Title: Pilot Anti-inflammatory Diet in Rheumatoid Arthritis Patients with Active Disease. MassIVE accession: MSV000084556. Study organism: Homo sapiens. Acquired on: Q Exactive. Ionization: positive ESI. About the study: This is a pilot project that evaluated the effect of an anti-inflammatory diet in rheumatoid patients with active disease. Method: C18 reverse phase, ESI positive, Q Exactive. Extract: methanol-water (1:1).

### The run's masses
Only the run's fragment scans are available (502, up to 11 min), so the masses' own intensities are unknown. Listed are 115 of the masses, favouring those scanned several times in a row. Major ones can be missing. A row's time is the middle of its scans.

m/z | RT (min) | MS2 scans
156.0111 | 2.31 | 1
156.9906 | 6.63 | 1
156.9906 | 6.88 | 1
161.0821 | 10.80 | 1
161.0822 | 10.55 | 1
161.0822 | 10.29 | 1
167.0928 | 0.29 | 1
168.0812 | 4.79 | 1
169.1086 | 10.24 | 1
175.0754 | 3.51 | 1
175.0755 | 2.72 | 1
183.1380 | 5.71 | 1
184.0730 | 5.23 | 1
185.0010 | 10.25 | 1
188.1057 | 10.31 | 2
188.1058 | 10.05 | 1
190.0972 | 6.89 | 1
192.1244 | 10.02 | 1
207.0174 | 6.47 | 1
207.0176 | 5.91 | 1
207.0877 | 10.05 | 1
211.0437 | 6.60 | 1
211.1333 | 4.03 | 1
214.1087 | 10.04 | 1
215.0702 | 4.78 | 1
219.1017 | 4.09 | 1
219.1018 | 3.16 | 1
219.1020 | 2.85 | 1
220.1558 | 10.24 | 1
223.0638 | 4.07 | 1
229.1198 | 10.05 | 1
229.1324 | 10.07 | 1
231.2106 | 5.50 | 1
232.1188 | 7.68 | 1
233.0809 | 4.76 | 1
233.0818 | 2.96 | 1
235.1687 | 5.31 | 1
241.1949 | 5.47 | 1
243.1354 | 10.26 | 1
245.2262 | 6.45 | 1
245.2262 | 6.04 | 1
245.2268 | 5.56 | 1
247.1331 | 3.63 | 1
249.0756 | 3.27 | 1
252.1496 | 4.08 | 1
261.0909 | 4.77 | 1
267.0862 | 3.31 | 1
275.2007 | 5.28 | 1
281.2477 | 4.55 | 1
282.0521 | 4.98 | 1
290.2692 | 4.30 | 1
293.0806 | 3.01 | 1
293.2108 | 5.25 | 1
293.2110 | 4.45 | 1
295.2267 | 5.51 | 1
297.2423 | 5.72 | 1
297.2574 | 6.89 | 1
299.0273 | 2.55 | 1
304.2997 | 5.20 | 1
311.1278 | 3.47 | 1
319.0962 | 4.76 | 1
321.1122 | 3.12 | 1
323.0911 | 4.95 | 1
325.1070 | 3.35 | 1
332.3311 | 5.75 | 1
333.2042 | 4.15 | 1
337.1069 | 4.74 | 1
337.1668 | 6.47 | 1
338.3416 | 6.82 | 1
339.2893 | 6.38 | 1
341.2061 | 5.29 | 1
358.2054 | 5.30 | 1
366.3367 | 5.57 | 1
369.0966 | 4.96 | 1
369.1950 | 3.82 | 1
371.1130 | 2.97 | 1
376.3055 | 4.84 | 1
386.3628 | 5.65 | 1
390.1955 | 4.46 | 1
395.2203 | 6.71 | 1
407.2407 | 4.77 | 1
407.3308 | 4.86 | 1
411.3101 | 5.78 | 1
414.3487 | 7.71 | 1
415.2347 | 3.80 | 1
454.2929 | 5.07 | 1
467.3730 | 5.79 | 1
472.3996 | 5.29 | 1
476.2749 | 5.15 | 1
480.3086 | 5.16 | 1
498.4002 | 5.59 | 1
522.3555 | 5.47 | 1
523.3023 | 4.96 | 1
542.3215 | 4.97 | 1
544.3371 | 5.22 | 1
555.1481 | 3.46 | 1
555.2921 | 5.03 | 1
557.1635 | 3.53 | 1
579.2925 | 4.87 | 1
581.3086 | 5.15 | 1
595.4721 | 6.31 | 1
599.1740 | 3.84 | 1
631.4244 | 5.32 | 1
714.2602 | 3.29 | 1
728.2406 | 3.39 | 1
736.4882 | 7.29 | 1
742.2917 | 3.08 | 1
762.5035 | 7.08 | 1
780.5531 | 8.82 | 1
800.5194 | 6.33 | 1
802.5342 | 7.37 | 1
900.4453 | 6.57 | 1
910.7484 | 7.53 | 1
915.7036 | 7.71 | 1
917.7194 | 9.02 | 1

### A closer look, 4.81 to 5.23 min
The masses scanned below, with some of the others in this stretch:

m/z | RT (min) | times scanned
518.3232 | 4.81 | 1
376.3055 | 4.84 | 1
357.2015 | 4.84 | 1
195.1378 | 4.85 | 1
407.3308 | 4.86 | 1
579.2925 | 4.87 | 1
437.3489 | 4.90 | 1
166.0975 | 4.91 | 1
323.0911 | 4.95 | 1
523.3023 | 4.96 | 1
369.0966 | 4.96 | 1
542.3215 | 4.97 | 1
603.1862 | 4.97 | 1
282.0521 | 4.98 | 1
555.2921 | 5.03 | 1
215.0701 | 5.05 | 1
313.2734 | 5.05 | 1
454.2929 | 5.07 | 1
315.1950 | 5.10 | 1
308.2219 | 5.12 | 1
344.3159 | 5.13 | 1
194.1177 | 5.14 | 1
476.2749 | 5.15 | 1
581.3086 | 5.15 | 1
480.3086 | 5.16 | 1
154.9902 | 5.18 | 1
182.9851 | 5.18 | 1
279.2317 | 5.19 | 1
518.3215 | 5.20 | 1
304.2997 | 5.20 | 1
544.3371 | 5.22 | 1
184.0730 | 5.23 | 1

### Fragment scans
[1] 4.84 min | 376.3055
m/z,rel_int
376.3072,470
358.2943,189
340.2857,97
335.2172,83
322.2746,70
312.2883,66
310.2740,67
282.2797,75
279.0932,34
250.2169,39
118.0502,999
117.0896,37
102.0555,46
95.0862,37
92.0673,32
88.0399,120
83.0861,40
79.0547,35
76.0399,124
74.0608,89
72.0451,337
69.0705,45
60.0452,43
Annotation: Likely formula C20H41NO5 ([M+H]+, ion C20H42NO5+).
Annotated peaks: 376.3072 precursor; 340.2857 C20H38NO3+ (2 H2O lost); 322.2746 C20H36NO2+ (3 H2O lost); 310.2740 C19H36NO2+; 282.2797 C18H36NO+ (C2H6O4 lost); 118.0502 C4H8NO3+; 102.0555 C4H8NO2+; 88.0399 C3H6NO2+; 76.0399 C2H6NO2+; 74.0608 C3H8NO+; 72.0451 C3H6NO+; 69.0705 C5H9+; 60.0452 C2H6NO+
Ranked candidates for C20H41NO5 [M+H]+: 0.19 CCCCCCCCCCCCCCC(O)C(O)C(CO)NCC(=O)O (in silico); 0.81 other

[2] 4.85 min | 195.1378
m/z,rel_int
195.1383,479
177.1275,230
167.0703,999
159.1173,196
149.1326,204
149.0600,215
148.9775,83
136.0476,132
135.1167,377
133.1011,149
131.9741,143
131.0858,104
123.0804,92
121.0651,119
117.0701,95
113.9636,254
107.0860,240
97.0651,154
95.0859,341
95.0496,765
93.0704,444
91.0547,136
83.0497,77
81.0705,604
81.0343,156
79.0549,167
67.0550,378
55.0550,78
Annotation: Ion formula C12H19O2+; adduct and structure open.
Annotated peaks: 195.1383 precursor; 177.1275 C12H17O+ (H2O lost); 159.1173 C12H15+ (2 H2O lost); 149.1326 C11H17+ (CH2O2 lost); 135.1167 C10H15+ (C2H4O2 lost); 133.1011 C10H13+ (C2H6O2 lost); 131.0858 C10H11+; 123.0804 C8H11O+ (C4H8O lost); 121.0651 C8H9O+ (C4H10O lost); 117.0701 C9H9+; 107.0860 C8H11+ (C4H8O2 lost); 97.0651 C6H9O+ (C6H10O lost); 95.0859 C7H11+ (C5H8O2 lost); 95.0496 C6H7O+ (C6H12O lost); 93.0704 C7H9+ (C5H10O2 lost); 91.0547 C7H7+ (C5H12O2 lost); 83.0497 C5H7O+ (C7H12O lost); 81.0705 C6H9+ (C6H10O2 lost); 81.0343 C5H5O+ (C7H14O lost); 79.0549 C6H7+ (C6H12O2 lost); 67.0550 C5H7+ (C7H12O2 lost); 55.0550 C4H7+ (C8H12O2 lost)

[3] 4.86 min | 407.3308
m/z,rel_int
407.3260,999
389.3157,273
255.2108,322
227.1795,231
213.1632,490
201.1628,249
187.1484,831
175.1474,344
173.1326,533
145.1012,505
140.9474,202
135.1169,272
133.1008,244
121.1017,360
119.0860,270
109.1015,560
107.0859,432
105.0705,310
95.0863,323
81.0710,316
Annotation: Ion formula C29H43O+; adduct and structure open.
Annotated peaks: 255.2108 C19H27+ (C10H16O lost); 227.1795 C17H23+ (C12H20O lost); 187.1484 C14H19+; 173.1326 C13H17+; 145.1012 C11H13+; 135.1169 C10H15+; 133.1008 C10H13+; 121.1017 C9H13+; 119.0860 C9H11+; 109.1015 C8H13+; 107.0859 C8H11+; 105.0705 C8H9+; 95.0863 C7H11+; 81.0710 C6H9+

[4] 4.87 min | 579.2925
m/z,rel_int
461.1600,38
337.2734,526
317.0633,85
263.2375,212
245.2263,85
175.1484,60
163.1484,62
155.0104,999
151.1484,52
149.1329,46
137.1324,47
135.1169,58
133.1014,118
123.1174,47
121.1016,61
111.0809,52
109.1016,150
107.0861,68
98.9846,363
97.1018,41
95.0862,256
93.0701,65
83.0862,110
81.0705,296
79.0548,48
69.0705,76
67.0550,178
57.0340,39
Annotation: Ion formula probably C27H48O11P+. Class: Glycerophospholipids.
Annotated peaks: 337.2734 C21H37O3+; 317.0633 C9H18O10P+; 263.2375 C18H31O+; 245.2263 C18H29+; 175.1484 C13H19+; 163.1484 C12H19+; 155.0104 C3H8O5P+; 151.1484 C11H19+; 149.1329 C11H17+; 137.1324 C10H17+; 135.1169 C10H15+; 133.1014 C10H13+; 123.1174 C9H15+; 121.1016 C9H13+; 111.0809 C7H11O+; 109.1016 C8H13+; 107.0861 C8H11+; 98.9846 H4O4P+; 97.1018 C7H13+; 95.0862 C7H11+; 93.0701 C7H9+; 83.0862 C6H11+; 81.0705 C6H9+; 79.0548 C6H7+; 69.0705 C5H9+; 67.0550 C5H7+

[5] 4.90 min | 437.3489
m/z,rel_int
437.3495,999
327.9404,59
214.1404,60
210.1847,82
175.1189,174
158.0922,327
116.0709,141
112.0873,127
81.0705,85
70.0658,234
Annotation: Probably FA 18:2 amide of arginine, C24H44N4O3, as [M+H]+.
Annotated peaks: 437.3495 precursor; 175.1189 C6H15N4O2+; 158.0922 C6H12N3O2+; 116.0709 C5H10NO2+; 112.0873 C5H10N3+; 81.0705 C6H9+; 70.0658 C4H8N+

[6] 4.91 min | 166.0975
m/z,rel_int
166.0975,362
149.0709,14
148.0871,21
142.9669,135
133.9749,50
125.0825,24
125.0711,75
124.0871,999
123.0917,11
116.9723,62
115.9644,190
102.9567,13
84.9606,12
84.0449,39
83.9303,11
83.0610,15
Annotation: Likely formula C8H11N3O ([M+H]+, ion C8H12N3O+).
Annotated peaks: 166.0975 precursor; 125.0711 C6H9N2O+ (C2H3N lost); 124.0871 C6H10N3+ (C2H2O lost)
Ranked candidates for C8H11N3O [M+H]+: 0.08 N-(2,5-dimethylpyrimidin-4-yl)acetamide, CC(=O)Nc1nc(C)ncc1C (in silico); 0.04 N-(4,6-dimethylpyrimidin-2-yl)acetamide, CC(=O)Nc1nc(C)cc(C)n1; 0.88 other

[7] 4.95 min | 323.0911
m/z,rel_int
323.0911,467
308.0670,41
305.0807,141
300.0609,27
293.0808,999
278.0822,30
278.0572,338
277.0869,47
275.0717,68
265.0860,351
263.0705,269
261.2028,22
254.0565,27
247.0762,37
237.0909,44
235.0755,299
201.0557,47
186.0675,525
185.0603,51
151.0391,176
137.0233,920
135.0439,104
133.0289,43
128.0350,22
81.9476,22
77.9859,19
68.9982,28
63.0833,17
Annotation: Ion formula C19H15O5+; adduct and structure open.
Annotated peaks: 323.0911 precursor; 305.0807 C19H13O4+ (H2O lost); 293.0808 C18H13O4+ (CH2O lost); 278.0572 C17H10O4+•; 277.0869 C18H13O3+ (CH2O2 lost); 275.0717 C18H11O3+ (CH4O2 lost); 265.0860 C17H13O3+ (C2H2O2 lost); 263.0705 C17H11O3+ (C2H4O2 lost); 237.0909 C16H13O2+ (C3H2O3 lost); 235.0755 C16H11O2+ (C3H4O3 lost); 201.0557 C12H9O3+ (C7H6O2 lost); 186.0675 C12H10O2+•; 185.0603 C12H9O2+ (C7H6O3 lost); 151.0391 C8H7O3+ (C11H8O2 lost); 137.0233 C7H5O3+ (C12H10O2 lost); 135.0439 C8H7O2+ (C11H8O3 lost); 133.0289 C8H5O2+ (C11H10O3 lost)

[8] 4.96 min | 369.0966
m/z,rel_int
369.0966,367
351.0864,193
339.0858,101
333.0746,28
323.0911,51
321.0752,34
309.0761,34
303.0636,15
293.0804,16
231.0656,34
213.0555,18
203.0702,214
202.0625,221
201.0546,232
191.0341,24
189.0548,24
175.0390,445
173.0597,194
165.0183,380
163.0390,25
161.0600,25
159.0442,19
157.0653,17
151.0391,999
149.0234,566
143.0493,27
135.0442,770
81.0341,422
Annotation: Ion formula C20H17O7+; adduct and structure open.
Annotated peaks: 369.0966 precursor; 351.0864 C20H15O6+ (H2O lost); 339.0858 C19H15O6+ (CH2O lost); 323.0911 C19H15O5+ (CH2O2 lost); 203.0702 C12H11O3+ (C8H6O4 lost); 202.0625 C12H10O3+•; 201.0546 C12H9O3+ (C8H8O4 lost); 175.0390 C10H7O3+ (C10H10O4 lost); 173.0597 C11H9O2+ (C9H8O5 lost); 165.0183 C8H5O4+; 151.0391 C8H7O3+; 149.0234 C8H5O3+; 135.0442 C8H7O2+; 81.0341 C5H5O+

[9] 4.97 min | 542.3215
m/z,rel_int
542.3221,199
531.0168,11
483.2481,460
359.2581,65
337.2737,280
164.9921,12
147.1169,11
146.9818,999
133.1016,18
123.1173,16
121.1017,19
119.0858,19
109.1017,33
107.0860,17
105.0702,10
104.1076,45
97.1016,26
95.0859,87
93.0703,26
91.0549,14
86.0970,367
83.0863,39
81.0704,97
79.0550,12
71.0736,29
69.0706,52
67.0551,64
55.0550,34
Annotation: Likely formula C26H50NO7P ([M+Na]+, ion C26H50NNaO7P+).
Annotated peaks: 542.3221 precursor; 483.2481 C23H41NaO7P+ (C3H9N lost); 337.2737 C21H37O3+; 146.9818 C2H5NaO4P+; 104.1076 C5H14NO+; 95.0859 C7H11+; 86.0970 C5H12N+; 81.0704 C6H9+; 69.0706 C5H9+; 67.0551 C5H7+

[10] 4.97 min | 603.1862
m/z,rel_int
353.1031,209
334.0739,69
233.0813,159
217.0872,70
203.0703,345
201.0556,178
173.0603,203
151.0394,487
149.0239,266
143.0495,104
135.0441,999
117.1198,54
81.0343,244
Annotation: Formula candidates: C33H31O11+ 0.75. If right, neutral C33H30O11, [M+H]+. Under C33H31O11+: peaks explained: 353.1031 C20H17O6+, 233.0813 C13H13O4+, 217.0872 C13H13O3+, 203.0703 C12H11O3+, 201.0556 C12H9O3+, 173.0603 C11H9O2+, 151.0394 C8H7O3+, 149.0239 C8H5O3+, 143.0495 C10H7O+, 135.0441 C8H7O2+, 81.0343 C5H5O+.

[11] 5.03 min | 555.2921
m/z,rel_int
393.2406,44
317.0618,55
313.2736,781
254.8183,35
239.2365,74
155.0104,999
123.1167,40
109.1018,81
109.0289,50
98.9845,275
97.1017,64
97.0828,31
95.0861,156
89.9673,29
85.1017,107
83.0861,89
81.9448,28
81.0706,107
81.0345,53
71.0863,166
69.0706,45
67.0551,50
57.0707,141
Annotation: Probably LPI 16:0, C25H49O12P, as [M+H-H2O]+.
Annotated peaks: 393.2406 C19H38O6P+ (C6H10O5 lost); 313.2736 C19H37O3+; 155.0104 C3H8O5P+; 109.1018 C8H13+; 109.0289 C6H5O2+; 98.9845 H4O4P+; 97.1017 C7H13+; 95.0861 C7H11+; 85.1017 C6H13+; 83.0861 C6H11+; 81.0706 C6H9+; 81.0345 C5H5O+; 71.0863 C5H11+; 69.0706 C5H9+; 67.0551 C5H7+; 57.0707 C4H9+

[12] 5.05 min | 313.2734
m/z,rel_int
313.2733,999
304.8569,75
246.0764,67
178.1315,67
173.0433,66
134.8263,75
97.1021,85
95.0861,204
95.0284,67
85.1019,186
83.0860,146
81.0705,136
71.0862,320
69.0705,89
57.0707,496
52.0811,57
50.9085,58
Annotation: Ion formula C19H37O3+; adduct and structure open. Possibly formed in the source.
Annotated peaks: 313.2733 precursor; 97.1021 C7H13+; 95.0861 C7H11+; 85.1019 C6H13+; 83.0860 C6H11+; 81.0705 C6H9+; 71.0862 C5H11+; 69.0705 C5H9+; 57.0707 C4H9+

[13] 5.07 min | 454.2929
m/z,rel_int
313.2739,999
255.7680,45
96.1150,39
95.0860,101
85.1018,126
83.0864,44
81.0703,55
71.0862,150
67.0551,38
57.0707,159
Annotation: [M+H]+ of LPE 16:0, C21H44NO7P (rule-based lipid annotation).
Annotated peaks: 313.2739 C19H37O3+ (C2H8NO4P lost); 95.0860 C7H11+; 85.1018 C6H13+; 83.0864 C6H11+; 81.0703 C6H9+; 71.0862 C5H11+; 57.0707 C4H9+

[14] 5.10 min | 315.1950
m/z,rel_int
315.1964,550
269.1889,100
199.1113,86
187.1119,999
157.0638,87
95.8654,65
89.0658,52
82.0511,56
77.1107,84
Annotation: [M+H]+ of C20H26O3; a weak lead is CC(C)c1ccc2c(c1)C(=O)CC1C(C)(C(=O)O)CCCC21C or something close to it. This scan alone may not settle the call.
Annotated peaks: 315.1964 precursor; 199.1113 C14H15O+ (C6H12O2 lost); 187.1119 C13H15O+ (C7H12O2 lost)
Ranked candidates for C20H26O3 [M+H]+: 0.39 CC(C)c1ccc2c(c1)C(=O)CC1C(C)(C(=O)O)CCCC21C; 0.61 other

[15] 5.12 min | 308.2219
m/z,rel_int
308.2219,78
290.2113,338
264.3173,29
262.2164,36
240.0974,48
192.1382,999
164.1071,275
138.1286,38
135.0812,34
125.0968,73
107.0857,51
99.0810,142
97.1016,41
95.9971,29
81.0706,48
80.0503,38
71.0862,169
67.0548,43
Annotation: Likely formula C18H29NO3 ([M+H]+, ion C18H30NO3+).
Annotated peaks: 308.2219 precursor; 290.2113 C18H28NO2+ (H2O lost); 192.1382 C12H18NO+ (C6H12O2 lost); 164.1071 C10H14NO+ (C8H16O2 lost); 125.0968 C8H13O+ (C10H17NO2 lost); 107.0857 C8H11+; 99.0810 C6H11O+; 97.1016 C7H13+; 81.0706 C6H9+; 71.0862 C5H11+; 67.0548 C5H7+
Ranked candidates for C18H29NO3 [M+H]+: 0.18 CCCCCc1ccc(C(=O)CCCCCCCC(=O)O)[nH]1 (in silico); 0.82 other

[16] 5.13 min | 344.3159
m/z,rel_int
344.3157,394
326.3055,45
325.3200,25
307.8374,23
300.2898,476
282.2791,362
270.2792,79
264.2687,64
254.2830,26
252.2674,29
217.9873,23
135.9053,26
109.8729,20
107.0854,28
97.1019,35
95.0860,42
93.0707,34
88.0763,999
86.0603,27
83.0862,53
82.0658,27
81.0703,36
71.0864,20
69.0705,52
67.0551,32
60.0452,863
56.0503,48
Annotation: Ion formula C20H42NO3+; adduct and structure open.
Annotated peaks: 344.3157 precursor; 326.3055 C20H40NO2+ (H2O lost); 300.2898 C18H38NO2+ (C2H4O lost); 282.2791 C18H36NO+ (C2H6O2 lost); 270.2792 C17H36NO+ (C3H6O2 lost); 264.2687 C18H34N+; 95.0860 C7H11+; 88.0763 C4H10NO+; 83.0862 C6H11+; 69.0705 C5H9+; 60.0452 C2H6NO+; 56.0503 C3H6N+
Ranked candidates for C20H41NO3 [M+H]+: 0.39 4-(hydroxymethyl)-2-methyl-6-tetradecyl-1,3-oxazinan-5-ol, CCCCCCCCCCCCCCC1OC(C)NC(CO)C1O; 0.61 other

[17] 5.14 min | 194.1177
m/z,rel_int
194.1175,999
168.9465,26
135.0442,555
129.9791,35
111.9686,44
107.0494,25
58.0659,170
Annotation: [M]+ of C11H16NO2; best candidate, uncertain: (4-carboxyphenyl)methyl-trimethylazanium, C[N+](C)(C)Cc1ccc(C(=O)O)cc1.
Annotated peaks: 194.1175 precursor; 135.0442 C8H7O2+ (C3H9N lost); 107.0494 C7H7O+ (C4H9NO lost); 58.0659 C3H8N+ (C8H8O2 lost)
Ranked candidates for C11H16NO2 [M]+: 0.58 (4-carboxyphenyl)methyl-trimethylazanium, C[N+](C)(C)Cc1ccc(C(=O)O)cc1; 0.06 (3-carboxyphenyl)methyl-trimethylazanium, C[N+](C)(C)Cc1cccc(C(=O)O)c1; 0.36 other

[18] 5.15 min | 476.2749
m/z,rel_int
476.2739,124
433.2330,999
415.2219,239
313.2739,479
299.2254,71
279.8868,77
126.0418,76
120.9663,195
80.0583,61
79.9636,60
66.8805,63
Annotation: Comes out with scan 13, and together they fit one molecule, C21H44NO7P, as [M+H]+ there and [M+Na]+ here. A weak lead: LPE 16:0, C21H44NO7P, [M+Na]+.
Annotated peaks: 476.2739 precursor; 433.2330 C19H39NaO7P+ (C2H5N lost); 415.2219 C19H37NaO6P+ (C2H7NO lost); 313.2739 C19H37O3+ (C2H7NNaO4P lost)

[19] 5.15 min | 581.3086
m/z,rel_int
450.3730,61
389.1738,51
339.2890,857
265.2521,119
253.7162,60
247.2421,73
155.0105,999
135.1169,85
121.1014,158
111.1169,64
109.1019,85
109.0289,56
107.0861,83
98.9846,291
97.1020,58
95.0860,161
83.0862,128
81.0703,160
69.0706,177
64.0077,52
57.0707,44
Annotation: A weak lead: LPI 18:1, C27H51O12P, [M+H-H2O]+.
Annotated peaks: 389.1738 C18H30O7P+ (C9H20O4 lost); 339.2890 C21H39O3+; 247.2421 C18H31+; 155.0105 C3H8O5P+; 135.1169 C10H15+; 121.1014 C9H13+; 111.1169 C8H15+; 109.1019 C8H13+; 109.0289 C6H5O2+; 107.0861 C8H11+; 98.9846 H4O4P+; 97.1020 C7H13+; 95.0860 C7H11+; 83.0862 C6H11+; 81.0703 C6H9+; 69.0706 C5H9+; 57.0707 C4H9+

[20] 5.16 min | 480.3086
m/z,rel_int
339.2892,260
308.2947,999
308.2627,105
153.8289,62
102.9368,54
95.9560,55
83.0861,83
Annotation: Probably LPE 18:1, C23H46NO7P, as [M+H]+.
Annotated peaks: 339.2892 C21H39O3+ (C2H8NO4P lost); 308.2947 C20H38NO+ (C3H9O6P lost); 83.0861 C6H11+

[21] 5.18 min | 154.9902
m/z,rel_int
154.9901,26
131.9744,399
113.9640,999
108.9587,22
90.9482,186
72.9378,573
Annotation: Likely inorganic or metal-containing ion.

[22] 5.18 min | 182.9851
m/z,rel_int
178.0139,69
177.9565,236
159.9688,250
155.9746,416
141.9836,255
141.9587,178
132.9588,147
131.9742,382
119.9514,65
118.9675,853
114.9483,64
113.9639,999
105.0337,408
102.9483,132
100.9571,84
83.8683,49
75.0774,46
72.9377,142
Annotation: Likely inorganic or metal-containing ion.

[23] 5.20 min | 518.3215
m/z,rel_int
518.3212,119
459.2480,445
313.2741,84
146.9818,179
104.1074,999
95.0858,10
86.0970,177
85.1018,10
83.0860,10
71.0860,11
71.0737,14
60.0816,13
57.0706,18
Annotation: C24H50NO7P, seen as [M+Na]+: LPC 16:0. Branching and the place of the chain on the backbone are not determined.
Annotated peaks: 518.3212 precursor; 459.2480 C21H41NaO7P+ (C3H9N lost); 313.2741 C19H37O3+; 146.9818 C2H5NaO4P+; 104.1074 C5H14NO+; 95.0858 C7H11+; 86.0970 C5H12N+; 85.1018 C6H13+; 83.0860 C6H11+

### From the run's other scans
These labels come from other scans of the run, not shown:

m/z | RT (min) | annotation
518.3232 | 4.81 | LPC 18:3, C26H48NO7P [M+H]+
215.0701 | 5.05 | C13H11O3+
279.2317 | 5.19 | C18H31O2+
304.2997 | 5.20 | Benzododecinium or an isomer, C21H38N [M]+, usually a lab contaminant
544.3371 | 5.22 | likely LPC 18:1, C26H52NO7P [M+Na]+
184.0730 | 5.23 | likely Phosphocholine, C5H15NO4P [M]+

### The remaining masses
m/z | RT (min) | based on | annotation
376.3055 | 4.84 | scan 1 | probably C20H41NO5 [M+H]+
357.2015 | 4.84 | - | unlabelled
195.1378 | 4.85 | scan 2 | C12H19O2+
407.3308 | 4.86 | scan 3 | C29H43O+
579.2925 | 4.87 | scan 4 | tentatively C27H48O11P+
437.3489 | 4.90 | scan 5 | likely FA 18:2 amide of arginine, C24H44N4O3 [M+H]+
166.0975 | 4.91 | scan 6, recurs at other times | probably C8H11N3O [M+H]+ (perhaps background, or a peak's tail)
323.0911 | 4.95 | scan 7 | C19H15O5+
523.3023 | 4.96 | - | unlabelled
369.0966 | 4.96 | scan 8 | C20H17O7+
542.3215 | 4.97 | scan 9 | probably C26H50NO7P [M+Na]+
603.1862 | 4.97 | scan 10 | unlabelled
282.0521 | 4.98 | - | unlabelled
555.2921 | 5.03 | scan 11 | likely LPI 16:0, C25H49O12P [M+H-H2O]+
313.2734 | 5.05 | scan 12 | C19H37O3+
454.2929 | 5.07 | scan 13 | LPE 16:0, C21H44NO7P [M+H]+
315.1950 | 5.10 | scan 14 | tentatively CC(C)c1ccc2c(c1)C(=O)CC1C(C)(C(=O)O)CCCC21C or an isomer, C20H26O3 [M+H]+
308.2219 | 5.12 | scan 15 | probably C18H29NO3 [M+H]+
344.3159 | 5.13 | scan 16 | C20H42NO3+
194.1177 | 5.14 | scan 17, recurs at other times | tentatively (4-carboxyphenyl)methyl-trimethylazanium, C11H16NO2 [M]+, usually a lab contaminant (perhaps background, or a peak's tail)
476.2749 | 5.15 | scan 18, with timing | probably [M+Na]+ of the molecule that gives 454.2929 (LPE 16:0)
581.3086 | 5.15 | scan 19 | tentatively LPI 18:1, C27H51O12P [M+H-H2O]+
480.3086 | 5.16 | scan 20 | likely LPE 18:1, C23H46NO7P [M+H]+
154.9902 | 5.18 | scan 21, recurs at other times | probably an inorganic or metal-containing ion (perhaps background, or a peak's tail)
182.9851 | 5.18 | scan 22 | probably an inorganic or metal-containing ion
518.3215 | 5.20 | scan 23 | putatively LPC 16:0, C24H50NO7P [M+Na]+

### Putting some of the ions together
- At 5.07 min, 2 masses probably come from one molecule, LPE 16:0 (C21H44NO7P): 454.2929 [M+H]+ and 476.2749 [M+Na]+.